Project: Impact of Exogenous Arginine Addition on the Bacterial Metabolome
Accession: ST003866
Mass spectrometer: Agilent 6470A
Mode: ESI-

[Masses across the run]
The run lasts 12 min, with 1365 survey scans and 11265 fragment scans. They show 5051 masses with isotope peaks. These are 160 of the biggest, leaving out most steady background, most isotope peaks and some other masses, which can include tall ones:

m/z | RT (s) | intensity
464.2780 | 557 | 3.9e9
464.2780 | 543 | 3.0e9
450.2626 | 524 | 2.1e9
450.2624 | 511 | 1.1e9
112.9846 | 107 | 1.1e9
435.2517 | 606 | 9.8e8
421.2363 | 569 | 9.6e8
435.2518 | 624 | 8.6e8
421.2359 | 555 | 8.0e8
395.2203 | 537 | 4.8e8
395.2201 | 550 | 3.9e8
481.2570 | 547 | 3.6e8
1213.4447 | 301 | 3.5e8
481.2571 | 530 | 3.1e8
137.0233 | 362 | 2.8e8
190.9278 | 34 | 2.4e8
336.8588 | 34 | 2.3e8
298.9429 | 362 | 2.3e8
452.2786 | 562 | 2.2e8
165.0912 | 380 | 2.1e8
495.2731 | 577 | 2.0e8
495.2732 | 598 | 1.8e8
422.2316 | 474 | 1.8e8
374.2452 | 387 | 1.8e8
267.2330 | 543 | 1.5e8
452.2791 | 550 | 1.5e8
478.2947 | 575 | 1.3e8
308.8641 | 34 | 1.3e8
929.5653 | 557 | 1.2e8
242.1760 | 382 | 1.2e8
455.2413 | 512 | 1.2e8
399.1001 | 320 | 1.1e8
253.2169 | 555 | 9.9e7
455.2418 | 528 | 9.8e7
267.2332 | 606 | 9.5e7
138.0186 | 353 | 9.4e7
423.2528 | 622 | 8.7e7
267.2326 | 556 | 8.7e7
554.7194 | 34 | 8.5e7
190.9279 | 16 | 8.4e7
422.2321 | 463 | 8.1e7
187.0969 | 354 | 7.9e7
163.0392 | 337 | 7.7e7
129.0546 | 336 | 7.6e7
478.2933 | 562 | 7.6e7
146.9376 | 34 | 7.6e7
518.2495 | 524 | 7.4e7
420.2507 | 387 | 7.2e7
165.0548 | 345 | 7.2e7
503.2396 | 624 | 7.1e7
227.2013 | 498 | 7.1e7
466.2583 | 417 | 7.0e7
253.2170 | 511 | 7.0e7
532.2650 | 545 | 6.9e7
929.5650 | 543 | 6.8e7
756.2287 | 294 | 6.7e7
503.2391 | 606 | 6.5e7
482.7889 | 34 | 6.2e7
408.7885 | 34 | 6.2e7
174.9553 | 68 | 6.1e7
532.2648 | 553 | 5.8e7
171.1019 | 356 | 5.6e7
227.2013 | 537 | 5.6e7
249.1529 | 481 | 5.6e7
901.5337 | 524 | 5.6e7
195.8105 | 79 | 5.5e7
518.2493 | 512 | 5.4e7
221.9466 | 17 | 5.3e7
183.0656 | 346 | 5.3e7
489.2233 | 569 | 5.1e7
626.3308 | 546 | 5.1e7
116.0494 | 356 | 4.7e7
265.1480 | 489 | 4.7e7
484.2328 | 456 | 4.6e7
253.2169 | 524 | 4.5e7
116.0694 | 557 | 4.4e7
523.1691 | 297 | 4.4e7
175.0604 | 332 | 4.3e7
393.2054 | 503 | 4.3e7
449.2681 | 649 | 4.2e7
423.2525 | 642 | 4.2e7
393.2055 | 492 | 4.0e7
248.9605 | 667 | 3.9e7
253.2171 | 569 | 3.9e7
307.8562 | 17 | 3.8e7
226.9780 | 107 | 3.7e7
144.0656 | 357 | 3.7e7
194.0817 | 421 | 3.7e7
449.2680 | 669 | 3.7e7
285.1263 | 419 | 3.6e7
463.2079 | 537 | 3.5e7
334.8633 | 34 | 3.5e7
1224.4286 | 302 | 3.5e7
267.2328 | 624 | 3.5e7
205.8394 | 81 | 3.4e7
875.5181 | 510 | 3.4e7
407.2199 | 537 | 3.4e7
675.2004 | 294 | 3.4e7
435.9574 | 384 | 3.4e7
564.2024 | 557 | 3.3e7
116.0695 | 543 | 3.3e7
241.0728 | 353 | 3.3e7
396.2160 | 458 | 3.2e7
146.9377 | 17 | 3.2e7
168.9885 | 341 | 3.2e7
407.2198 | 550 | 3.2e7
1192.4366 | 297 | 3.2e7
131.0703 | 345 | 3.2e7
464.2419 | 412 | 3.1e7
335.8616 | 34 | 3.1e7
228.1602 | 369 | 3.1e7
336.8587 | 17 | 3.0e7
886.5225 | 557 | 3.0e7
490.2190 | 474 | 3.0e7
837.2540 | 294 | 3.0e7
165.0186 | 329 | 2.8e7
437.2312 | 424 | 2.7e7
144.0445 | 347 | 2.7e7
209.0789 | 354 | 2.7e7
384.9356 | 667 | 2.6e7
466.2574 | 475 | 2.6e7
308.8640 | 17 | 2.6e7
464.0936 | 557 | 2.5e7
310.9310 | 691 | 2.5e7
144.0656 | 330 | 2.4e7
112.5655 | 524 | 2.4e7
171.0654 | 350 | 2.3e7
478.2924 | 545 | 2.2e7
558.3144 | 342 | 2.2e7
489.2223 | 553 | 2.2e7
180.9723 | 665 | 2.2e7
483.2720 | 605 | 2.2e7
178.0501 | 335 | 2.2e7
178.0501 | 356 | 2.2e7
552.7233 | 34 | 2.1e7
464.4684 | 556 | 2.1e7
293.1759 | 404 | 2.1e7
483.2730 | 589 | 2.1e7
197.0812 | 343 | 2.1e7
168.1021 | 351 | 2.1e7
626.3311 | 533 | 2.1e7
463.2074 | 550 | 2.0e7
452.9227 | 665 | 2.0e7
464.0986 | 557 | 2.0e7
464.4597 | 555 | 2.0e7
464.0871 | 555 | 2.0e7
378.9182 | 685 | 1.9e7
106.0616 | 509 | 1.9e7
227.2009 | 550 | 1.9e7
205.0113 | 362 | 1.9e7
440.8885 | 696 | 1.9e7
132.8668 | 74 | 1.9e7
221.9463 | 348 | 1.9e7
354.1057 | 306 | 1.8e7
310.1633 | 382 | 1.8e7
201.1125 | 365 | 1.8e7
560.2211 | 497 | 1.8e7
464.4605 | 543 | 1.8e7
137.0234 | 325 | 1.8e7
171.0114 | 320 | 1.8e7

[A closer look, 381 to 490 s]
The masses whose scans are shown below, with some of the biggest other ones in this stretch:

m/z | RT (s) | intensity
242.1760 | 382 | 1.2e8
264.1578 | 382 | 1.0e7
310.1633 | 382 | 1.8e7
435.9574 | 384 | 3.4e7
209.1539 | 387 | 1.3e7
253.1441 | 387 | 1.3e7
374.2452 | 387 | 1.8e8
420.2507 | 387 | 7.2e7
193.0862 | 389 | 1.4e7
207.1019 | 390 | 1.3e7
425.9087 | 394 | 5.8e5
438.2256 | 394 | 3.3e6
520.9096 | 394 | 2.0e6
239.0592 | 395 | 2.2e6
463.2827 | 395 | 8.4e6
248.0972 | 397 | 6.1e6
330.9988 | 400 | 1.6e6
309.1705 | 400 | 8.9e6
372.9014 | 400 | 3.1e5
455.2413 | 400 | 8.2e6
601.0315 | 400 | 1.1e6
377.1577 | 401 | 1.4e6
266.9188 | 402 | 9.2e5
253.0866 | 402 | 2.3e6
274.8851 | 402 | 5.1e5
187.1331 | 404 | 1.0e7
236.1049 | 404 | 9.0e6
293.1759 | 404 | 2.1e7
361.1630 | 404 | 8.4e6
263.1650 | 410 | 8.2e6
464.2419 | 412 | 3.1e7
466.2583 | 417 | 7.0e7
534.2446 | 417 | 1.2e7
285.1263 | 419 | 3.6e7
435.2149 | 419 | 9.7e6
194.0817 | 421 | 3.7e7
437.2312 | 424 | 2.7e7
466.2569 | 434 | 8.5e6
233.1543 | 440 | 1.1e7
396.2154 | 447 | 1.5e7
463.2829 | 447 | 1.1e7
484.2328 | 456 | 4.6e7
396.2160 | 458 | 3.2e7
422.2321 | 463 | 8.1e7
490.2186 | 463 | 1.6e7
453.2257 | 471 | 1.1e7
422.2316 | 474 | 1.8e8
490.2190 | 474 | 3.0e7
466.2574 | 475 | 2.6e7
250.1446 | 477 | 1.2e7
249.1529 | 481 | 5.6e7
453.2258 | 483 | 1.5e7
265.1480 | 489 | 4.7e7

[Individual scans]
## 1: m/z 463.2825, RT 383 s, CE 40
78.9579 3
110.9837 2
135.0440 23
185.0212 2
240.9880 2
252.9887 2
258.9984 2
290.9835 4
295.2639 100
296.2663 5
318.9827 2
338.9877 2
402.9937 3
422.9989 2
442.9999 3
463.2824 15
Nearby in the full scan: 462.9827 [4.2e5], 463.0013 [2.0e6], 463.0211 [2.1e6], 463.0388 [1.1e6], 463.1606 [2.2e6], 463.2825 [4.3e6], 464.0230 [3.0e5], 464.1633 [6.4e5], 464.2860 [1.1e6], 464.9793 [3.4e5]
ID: Likely formula C23H45O7P ([M-H]-, ion C23H44O7P-). This scan alone may not settle the call. The spectrum may be mixed.

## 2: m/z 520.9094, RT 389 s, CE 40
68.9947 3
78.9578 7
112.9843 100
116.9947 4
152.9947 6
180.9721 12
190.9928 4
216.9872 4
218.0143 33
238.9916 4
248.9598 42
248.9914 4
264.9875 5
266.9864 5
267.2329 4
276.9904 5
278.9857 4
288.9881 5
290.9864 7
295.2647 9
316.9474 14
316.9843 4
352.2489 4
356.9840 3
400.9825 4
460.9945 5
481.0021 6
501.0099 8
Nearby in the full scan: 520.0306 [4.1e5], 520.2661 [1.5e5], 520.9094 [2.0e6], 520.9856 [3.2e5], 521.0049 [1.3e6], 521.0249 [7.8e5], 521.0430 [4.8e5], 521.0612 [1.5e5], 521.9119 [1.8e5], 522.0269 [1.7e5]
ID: Reads as inorganic or metal-containing ion. This scan alone may not settle the call. The spectrum may be mixed.

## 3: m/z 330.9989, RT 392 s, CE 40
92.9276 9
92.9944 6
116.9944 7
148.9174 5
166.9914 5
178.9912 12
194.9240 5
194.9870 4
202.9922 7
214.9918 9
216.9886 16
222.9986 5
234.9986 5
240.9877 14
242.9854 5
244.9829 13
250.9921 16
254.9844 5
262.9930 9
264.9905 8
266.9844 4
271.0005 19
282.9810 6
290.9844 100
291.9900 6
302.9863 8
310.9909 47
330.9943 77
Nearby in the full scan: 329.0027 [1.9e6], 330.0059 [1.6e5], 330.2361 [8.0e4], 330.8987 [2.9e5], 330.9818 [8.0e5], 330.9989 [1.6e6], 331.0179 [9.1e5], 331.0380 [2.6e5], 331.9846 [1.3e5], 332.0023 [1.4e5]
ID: Reads as metal adduct ion. The spectrum may be mixed.

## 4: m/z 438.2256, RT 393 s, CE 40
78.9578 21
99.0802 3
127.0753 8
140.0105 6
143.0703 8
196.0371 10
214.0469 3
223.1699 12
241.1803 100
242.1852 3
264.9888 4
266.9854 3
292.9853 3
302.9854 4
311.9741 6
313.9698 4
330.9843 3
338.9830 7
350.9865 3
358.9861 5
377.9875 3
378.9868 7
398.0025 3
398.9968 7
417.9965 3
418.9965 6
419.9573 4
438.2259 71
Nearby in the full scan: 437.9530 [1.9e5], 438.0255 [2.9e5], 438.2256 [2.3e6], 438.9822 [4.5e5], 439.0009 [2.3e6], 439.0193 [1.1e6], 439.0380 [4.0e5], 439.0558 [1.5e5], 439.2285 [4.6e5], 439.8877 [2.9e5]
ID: Peaks explained: 241.1803 C14H25O3-, 223.1699 C14H23O2-, 196.0371 C5H11NO5P-, 78.9578 O3P-. Likely the lipid PE 14:0 (C19H38NO8P, [M-H]-).

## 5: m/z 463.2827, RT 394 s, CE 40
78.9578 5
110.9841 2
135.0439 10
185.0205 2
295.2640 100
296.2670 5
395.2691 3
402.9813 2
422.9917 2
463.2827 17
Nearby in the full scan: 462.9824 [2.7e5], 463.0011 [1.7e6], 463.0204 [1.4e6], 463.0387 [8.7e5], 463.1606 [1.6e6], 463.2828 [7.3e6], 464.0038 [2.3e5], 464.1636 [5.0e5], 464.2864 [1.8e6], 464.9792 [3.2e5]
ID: Likely formula C23H45O7P ([M-H]-, ion C23H44O7P-). Likely class: Glycerophospholipids. This scan alone may not settle the call.

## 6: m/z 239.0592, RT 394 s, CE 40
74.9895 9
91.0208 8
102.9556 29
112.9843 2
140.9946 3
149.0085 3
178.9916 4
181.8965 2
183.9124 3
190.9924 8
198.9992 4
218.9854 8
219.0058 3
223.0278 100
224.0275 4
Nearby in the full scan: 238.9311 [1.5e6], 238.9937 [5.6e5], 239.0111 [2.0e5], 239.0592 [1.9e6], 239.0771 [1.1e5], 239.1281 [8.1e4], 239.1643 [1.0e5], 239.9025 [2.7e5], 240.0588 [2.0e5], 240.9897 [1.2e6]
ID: Tentative formulas, best first: C8H15O6S- 0.12. The spectrum may be mixed.

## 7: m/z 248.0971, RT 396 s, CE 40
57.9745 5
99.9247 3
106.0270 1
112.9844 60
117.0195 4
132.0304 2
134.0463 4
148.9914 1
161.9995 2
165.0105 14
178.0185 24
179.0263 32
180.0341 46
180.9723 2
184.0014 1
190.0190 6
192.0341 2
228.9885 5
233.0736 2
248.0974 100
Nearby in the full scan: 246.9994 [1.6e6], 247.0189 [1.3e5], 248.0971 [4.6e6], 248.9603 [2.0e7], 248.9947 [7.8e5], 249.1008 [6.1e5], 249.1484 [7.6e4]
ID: Peaks explained: 190.0190 C7H4N5S-, 180.0341 C6H6N5S-, 178.0185 C6H4N5S-, 134.0463 C5H4N5-, 57.9745 CNS-. Likely formula C11H15N5S ([M-H]-, ion C11H14N5S-).
Possible structures for C11H15N5S [M-H]- (probability): N-(3-methylbut-2-enyl)-2-methylsulfanyl-7H-purin-6-amine, CSc1nc(NCC=C(C)C)c2[nH]cnc2n1 (43%); N-(3-methylbut-2-enyl)-8-methylsulfanyl-7H-purin-6-amine, CSc1nc2ncnc(NCC=C(C)C)c2[nH]1 (9%); something else (48%)

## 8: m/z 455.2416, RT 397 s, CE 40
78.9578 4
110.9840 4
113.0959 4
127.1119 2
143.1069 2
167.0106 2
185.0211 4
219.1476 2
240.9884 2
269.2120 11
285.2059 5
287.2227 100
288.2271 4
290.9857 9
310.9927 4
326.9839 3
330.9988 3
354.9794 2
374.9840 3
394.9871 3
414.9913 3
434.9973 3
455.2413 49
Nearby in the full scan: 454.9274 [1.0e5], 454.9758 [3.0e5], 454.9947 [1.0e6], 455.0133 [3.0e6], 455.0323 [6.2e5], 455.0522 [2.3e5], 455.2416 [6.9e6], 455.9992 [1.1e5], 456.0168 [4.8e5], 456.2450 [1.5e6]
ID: Likely formula C18H37O7P ([M+CH3COO]-, ion C20H40O9P-). This ion alone may not settle the call.

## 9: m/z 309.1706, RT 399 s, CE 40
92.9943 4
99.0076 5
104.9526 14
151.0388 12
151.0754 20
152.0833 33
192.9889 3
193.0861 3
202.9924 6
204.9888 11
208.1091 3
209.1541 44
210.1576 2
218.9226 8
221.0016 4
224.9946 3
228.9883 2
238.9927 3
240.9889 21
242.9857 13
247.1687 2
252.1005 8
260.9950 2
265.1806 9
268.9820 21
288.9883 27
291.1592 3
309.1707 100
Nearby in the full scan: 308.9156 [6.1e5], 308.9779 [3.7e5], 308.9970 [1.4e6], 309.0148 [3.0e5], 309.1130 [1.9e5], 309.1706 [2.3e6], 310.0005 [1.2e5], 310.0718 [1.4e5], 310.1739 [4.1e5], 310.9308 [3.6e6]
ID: Assigned product ions: 209.1541 C13H21O2-, 151.0754 C9H11O2-. Likely formula C17H26O5 ([M-H]-, ion C17H25O5-). The spectrum may be mixed.

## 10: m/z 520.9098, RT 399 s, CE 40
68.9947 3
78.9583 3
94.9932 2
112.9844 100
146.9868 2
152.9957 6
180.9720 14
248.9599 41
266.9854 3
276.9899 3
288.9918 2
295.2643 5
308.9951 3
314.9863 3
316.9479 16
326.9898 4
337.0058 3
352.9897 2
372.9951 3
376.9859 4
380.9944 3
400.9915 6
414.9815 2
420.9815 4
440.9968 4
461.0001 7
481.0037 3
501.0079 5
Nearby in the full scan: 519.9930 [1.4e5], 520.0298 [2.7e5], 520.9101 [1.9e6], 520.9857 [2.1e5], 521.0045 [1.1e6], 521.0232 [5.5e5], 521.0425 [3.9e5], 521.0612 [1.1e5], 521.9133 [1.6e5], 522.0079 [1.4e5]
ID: Reads as inorganic or metal-containing ion. The spectrum may be mixed.

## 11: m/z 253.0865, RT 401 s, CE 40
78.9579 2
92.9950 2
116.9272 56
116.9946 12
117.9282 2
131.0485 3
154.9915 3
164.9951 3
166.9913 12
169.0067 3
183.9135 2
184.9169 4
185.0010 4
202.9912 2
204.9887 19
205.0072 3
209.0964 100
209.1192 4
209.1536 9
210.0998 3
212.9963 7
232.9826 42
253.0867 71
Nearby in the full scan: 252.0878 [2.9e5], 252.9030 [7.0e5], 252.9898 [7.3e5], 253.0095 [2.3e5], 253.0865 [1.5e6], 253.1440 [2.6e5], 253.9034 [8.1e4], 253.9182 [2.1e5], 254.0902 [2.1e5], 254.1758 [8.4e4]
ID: Likely formula C16H14O3 ([M-H]-, ion C16H13O3-). The spectrum may be mixed.

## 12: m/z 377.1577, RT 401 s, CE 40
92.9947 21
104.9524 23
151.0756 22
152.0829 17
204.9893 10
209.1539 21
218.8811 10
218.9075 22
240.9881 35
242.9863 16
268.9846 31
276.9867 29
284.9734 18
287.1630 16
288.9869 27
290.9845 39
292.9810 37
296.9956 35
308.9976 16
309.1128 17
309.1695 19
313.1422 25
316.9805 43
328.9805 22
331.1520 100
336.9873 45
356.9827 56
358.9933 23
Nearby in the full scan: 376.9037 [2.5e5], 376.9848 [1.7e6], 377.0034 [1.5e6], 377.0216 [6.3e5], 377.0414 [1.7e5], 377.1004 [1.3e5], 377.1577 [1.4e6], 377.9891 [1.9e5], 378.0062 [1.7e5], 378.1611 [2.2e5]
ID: Comes out with scan 9, and the two masses fit one molecule, C17H26O5, as [M-H]- there and [M-H+HCOONa]- here. Without that clue: The ion is C18H24F3O5-. This ion alone may not settle the call. Some main peaks are unassigned, so the spectrum may be mixed. The spectrum may be mixed.

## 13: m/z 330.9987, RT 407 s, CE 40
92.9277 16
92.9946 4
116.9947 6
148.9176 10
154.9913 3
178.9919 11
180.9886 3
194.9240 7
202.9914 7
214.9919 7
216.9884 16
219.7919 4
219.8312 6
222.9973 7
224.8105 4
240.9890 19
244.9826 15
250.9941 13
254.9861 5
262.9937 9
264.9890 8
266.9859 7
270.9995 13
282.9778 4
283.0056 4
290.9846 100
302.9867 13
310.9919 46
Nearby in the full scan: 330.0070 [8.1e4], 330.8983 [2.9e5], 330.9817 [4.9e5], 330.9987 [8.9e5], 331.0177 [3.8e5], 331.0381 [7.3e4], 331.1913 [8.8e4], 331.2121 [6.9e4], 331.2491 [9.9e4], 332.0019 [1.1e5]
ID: Reads as metal adduct ion. The spectrum may be mixed.

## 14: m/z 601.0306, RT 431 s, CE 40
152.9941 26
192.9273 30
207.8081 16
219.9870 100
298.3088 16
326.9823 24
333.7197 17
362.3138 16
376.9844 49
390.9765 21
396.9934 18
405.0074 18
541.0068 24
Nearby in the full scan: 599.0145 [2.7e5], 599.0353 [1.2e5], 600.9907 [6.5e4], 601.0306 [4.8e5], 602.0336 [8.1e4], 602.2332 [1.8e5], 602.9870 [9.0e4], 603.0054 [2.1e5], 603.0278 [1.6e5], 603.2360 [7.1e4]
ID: Reads as inorganic or metal-containing ion.

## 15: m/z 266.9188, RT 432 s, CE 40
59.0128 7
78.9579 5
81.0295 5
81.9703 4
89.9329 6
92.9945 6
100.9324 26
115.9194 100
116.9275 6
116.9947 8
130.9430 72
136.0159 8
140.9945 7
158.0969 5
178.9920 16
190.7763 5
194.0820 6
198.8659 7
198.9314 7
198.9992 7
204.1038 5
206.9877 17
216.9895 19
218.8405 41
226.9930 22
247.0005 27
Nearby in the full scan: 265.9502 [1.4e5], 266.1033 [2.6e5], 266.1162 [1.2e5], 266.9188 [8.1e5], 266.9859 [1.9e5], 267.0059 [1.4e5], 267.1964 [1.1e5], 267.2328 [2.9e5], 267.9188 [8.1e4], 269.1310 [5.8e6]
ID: Reads as metal adduct ion. The spectrum may be mixed.

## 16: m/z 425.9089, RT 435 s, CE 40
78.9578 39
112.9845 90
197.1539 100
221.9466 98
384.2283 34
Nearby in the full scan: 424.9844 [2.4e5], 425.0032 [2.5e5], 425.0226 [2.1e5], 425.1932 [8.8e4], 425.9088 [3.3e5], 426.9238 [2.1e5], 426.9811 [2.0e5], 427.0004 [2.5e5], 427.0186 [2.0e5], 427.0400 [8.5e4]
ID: Reads as inorganic or metal-containing ion.

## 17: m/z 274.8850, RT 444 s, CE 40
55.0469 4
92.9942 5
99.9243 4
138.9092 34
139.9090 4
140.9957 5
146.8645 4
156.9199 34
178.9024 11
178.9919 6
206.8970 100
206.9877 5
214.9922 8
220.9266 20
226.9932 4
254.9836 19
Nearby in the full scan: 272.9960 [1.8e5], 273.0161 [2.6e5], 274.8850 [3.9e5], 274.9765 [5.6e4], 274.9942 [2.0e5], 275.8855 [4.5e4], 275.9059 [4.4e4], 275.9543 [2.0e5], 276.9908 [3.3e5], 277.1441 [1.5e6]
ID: Reads as inorganic or metal-containing ion.

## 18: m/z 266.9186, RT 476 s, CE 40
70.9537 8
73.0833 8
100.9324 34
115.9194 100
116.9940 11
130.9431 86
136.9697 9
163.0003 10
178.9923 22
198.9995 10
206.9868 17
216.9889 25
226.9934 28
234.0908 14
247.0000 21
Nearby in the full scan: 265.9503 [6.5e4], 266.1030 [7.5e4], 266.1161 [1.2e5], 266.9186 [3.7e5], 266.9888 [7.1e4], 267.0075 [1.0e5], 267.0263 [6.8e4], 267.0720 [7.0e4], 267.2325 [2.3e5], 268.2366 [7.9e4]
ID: Reads as metal adduct ion. The spectrum may be mixed.

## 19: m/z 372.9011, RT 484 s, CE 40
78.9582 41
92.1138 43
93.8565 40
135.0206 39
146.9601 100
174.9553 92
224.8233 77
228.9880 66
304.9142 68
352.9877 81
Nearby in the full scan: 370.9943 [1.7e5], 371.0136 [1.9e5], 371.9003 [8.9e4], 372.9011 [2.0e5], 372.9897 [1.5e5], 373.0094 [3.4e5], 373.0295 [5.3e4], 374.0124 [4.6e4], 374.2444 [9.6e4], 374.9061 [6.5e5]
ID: Reads as inorganic or metal-containing ion. The spectrum may be mixed.

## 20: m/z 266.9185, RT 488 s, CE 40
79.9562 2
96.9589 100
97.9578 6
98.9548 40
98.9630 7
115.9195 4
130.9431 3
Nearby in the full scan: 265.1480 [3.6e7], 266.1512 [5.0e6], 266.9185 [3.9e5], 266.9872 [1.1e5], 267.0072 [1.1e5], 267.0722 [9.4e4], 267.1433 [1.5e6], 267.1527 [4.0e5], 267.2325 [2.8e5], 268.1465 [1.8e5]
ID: Reads as inorganic or metal-containing ion. The spectrum may be mixed.

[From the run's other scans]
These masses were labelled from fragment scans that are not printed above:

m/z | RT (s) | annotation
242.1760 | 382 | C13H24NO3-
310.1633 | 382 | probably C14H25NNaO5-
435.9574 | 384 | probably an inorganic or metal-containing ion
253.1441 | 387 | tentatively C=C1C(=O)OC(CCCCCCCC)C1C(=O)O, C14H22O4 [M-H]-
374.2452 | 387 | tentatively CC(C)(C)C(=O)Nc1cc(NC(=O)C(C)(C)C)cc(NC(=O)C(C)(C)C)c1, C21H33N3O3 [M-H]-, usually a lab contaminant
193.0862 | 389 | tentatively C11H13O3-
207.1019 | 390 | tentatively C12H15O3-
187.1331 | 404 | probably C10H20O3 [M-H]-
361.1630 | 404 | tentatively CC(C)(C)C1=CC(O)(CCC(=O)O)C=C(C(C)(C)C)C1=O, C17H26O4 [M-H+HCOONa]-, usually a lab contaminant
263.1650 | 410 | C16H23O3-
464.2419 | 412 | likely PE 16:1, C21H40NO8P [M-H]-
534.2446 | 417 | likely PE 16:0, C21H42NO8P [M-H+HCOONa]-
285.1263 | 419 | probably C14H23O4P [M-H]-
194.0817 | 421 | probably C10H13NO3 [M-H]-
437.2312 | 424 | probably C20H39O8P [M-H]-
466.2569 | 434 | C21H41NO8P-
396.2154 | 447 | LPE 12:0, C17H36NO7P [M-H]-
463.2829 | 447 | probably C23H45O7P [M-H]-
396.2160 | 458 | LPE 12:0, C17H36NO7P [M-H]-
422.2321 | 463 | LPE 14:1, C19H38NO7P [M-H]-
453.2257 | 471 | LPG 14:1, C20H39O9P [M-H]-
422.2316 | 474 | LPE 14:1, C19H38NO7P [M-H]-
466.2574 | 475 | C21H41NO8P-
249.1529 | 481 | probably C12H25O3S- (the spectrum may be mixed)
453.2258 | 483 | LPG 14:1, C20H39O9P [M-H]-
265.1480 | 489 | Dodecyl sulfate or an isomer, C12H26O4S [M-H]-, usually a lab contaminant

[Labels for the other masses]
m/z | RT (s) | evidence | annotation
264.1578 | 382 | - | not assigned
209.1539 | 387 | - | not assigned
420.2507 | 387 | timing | probably [M+HCOO]- of the molecule that gives 374.2452 (C21H33N3O3), usually a lab contaminant
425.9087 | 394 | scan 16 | probably an inorganic or metal-containing ion
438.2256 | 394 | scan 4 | likely PE 14:0, C19H38NO8P [M-H]-
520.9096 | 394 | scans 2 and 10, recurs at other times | probably an inorganic or metal-containing ion (perhaps background, or a peak's tail)
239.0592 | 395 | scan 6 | not assigned
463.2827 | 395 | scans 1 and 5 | probably C23H45O7P [M-H]- (the spectrum may be mixed)
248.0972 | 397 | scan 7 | probably C11H15N5S [M-H]-
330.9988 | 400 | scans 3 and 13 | probably a metal adduct ion
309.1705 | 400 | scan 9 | probably C17H26O5 [M-H]- (the spectrum may be mixed)
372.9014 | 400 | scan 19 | probably an inorganic or metal-containing ion
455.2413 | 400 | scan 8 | probably C18H37O7P [M+CH3COO]-
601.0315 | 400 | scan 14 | probably an inorganic or metal-containing ion
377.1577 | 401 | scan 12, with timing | probably C18H24F3O5- (the spectrum may be mixed), though it may just be [M-H+HCOONa]- of the molecule that gives 309.1705 (C17H26O5)
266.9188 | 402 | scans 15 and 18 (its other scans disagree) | probably a metal adduct ion
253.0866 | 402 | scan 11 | probably C16H14O3 [M-H]- (the spectrum may be mixed)
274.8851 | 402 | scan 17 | probably an inorganic or metal-containing ion
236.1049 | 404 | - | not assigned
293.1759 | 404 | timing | probably [M-H]- of the molecule that gives 361.1630 (tentatively CC(C)(C)C1=CC(O)(CCC(=O)O)C=C(C(C)(C)C)C1=O), usually a lab contaminant
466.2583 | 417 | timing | probably [M-H]- of the molecule that gives 534.2446 (likely PE 16:0)
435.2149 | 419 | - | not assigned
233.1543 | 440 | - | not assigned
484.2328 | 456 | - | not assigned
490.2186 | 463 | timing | probably [M-H+HCOONa]- of the molecule that gives 422.2321 (LPE 14:1)
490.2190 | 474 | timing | probably [M-H+HCOONa]- of the molecule that gives 422.2316 (LPE 14:1)
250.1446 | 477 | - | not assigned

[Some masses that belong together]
- At 387 s, 2 masses probably come from one molecule, tentatively CC(C)(C)C(=O)Nc1cc(NC(=O)C(C)(C)C)cc(NC(=O)C(C)(C)C)c1 (C21H33N3O3), usually a lab contaminant: 374.2452 [M-H]- and 420.2507 [M+HCOO]-.
- At 404 s, 2 masses probably come from one molecule, tentatively CC(C)(C)C1=CC(O)(CCC(=O)O)C=C(C(C)(C)C)C1=O (C17H26O4), usually a lab contaminant: 361.1630 [M-H+HCOONa]- and 293.1759 [M-H]-.
- At 417 s, 2 masses probably come from one molecule, likely PE 16:0 (C21H42NO8P): 534.2446 [M-H+HCOONa]- and 466.2583 [M-H]-.
- At 463 s, 2 masses probably come from one molecule, LPE 14:1 (C19H38NO7P): 422.2321 [M-H]- and 490.2186 [M-H+HCOONa]-.
- At 474 s, 2 masses probably come from one molecule, LPE 14:1 (C19H38NO7P): 422.2316 [M-H]- and 490.2190 [M-H+HCOONa]-.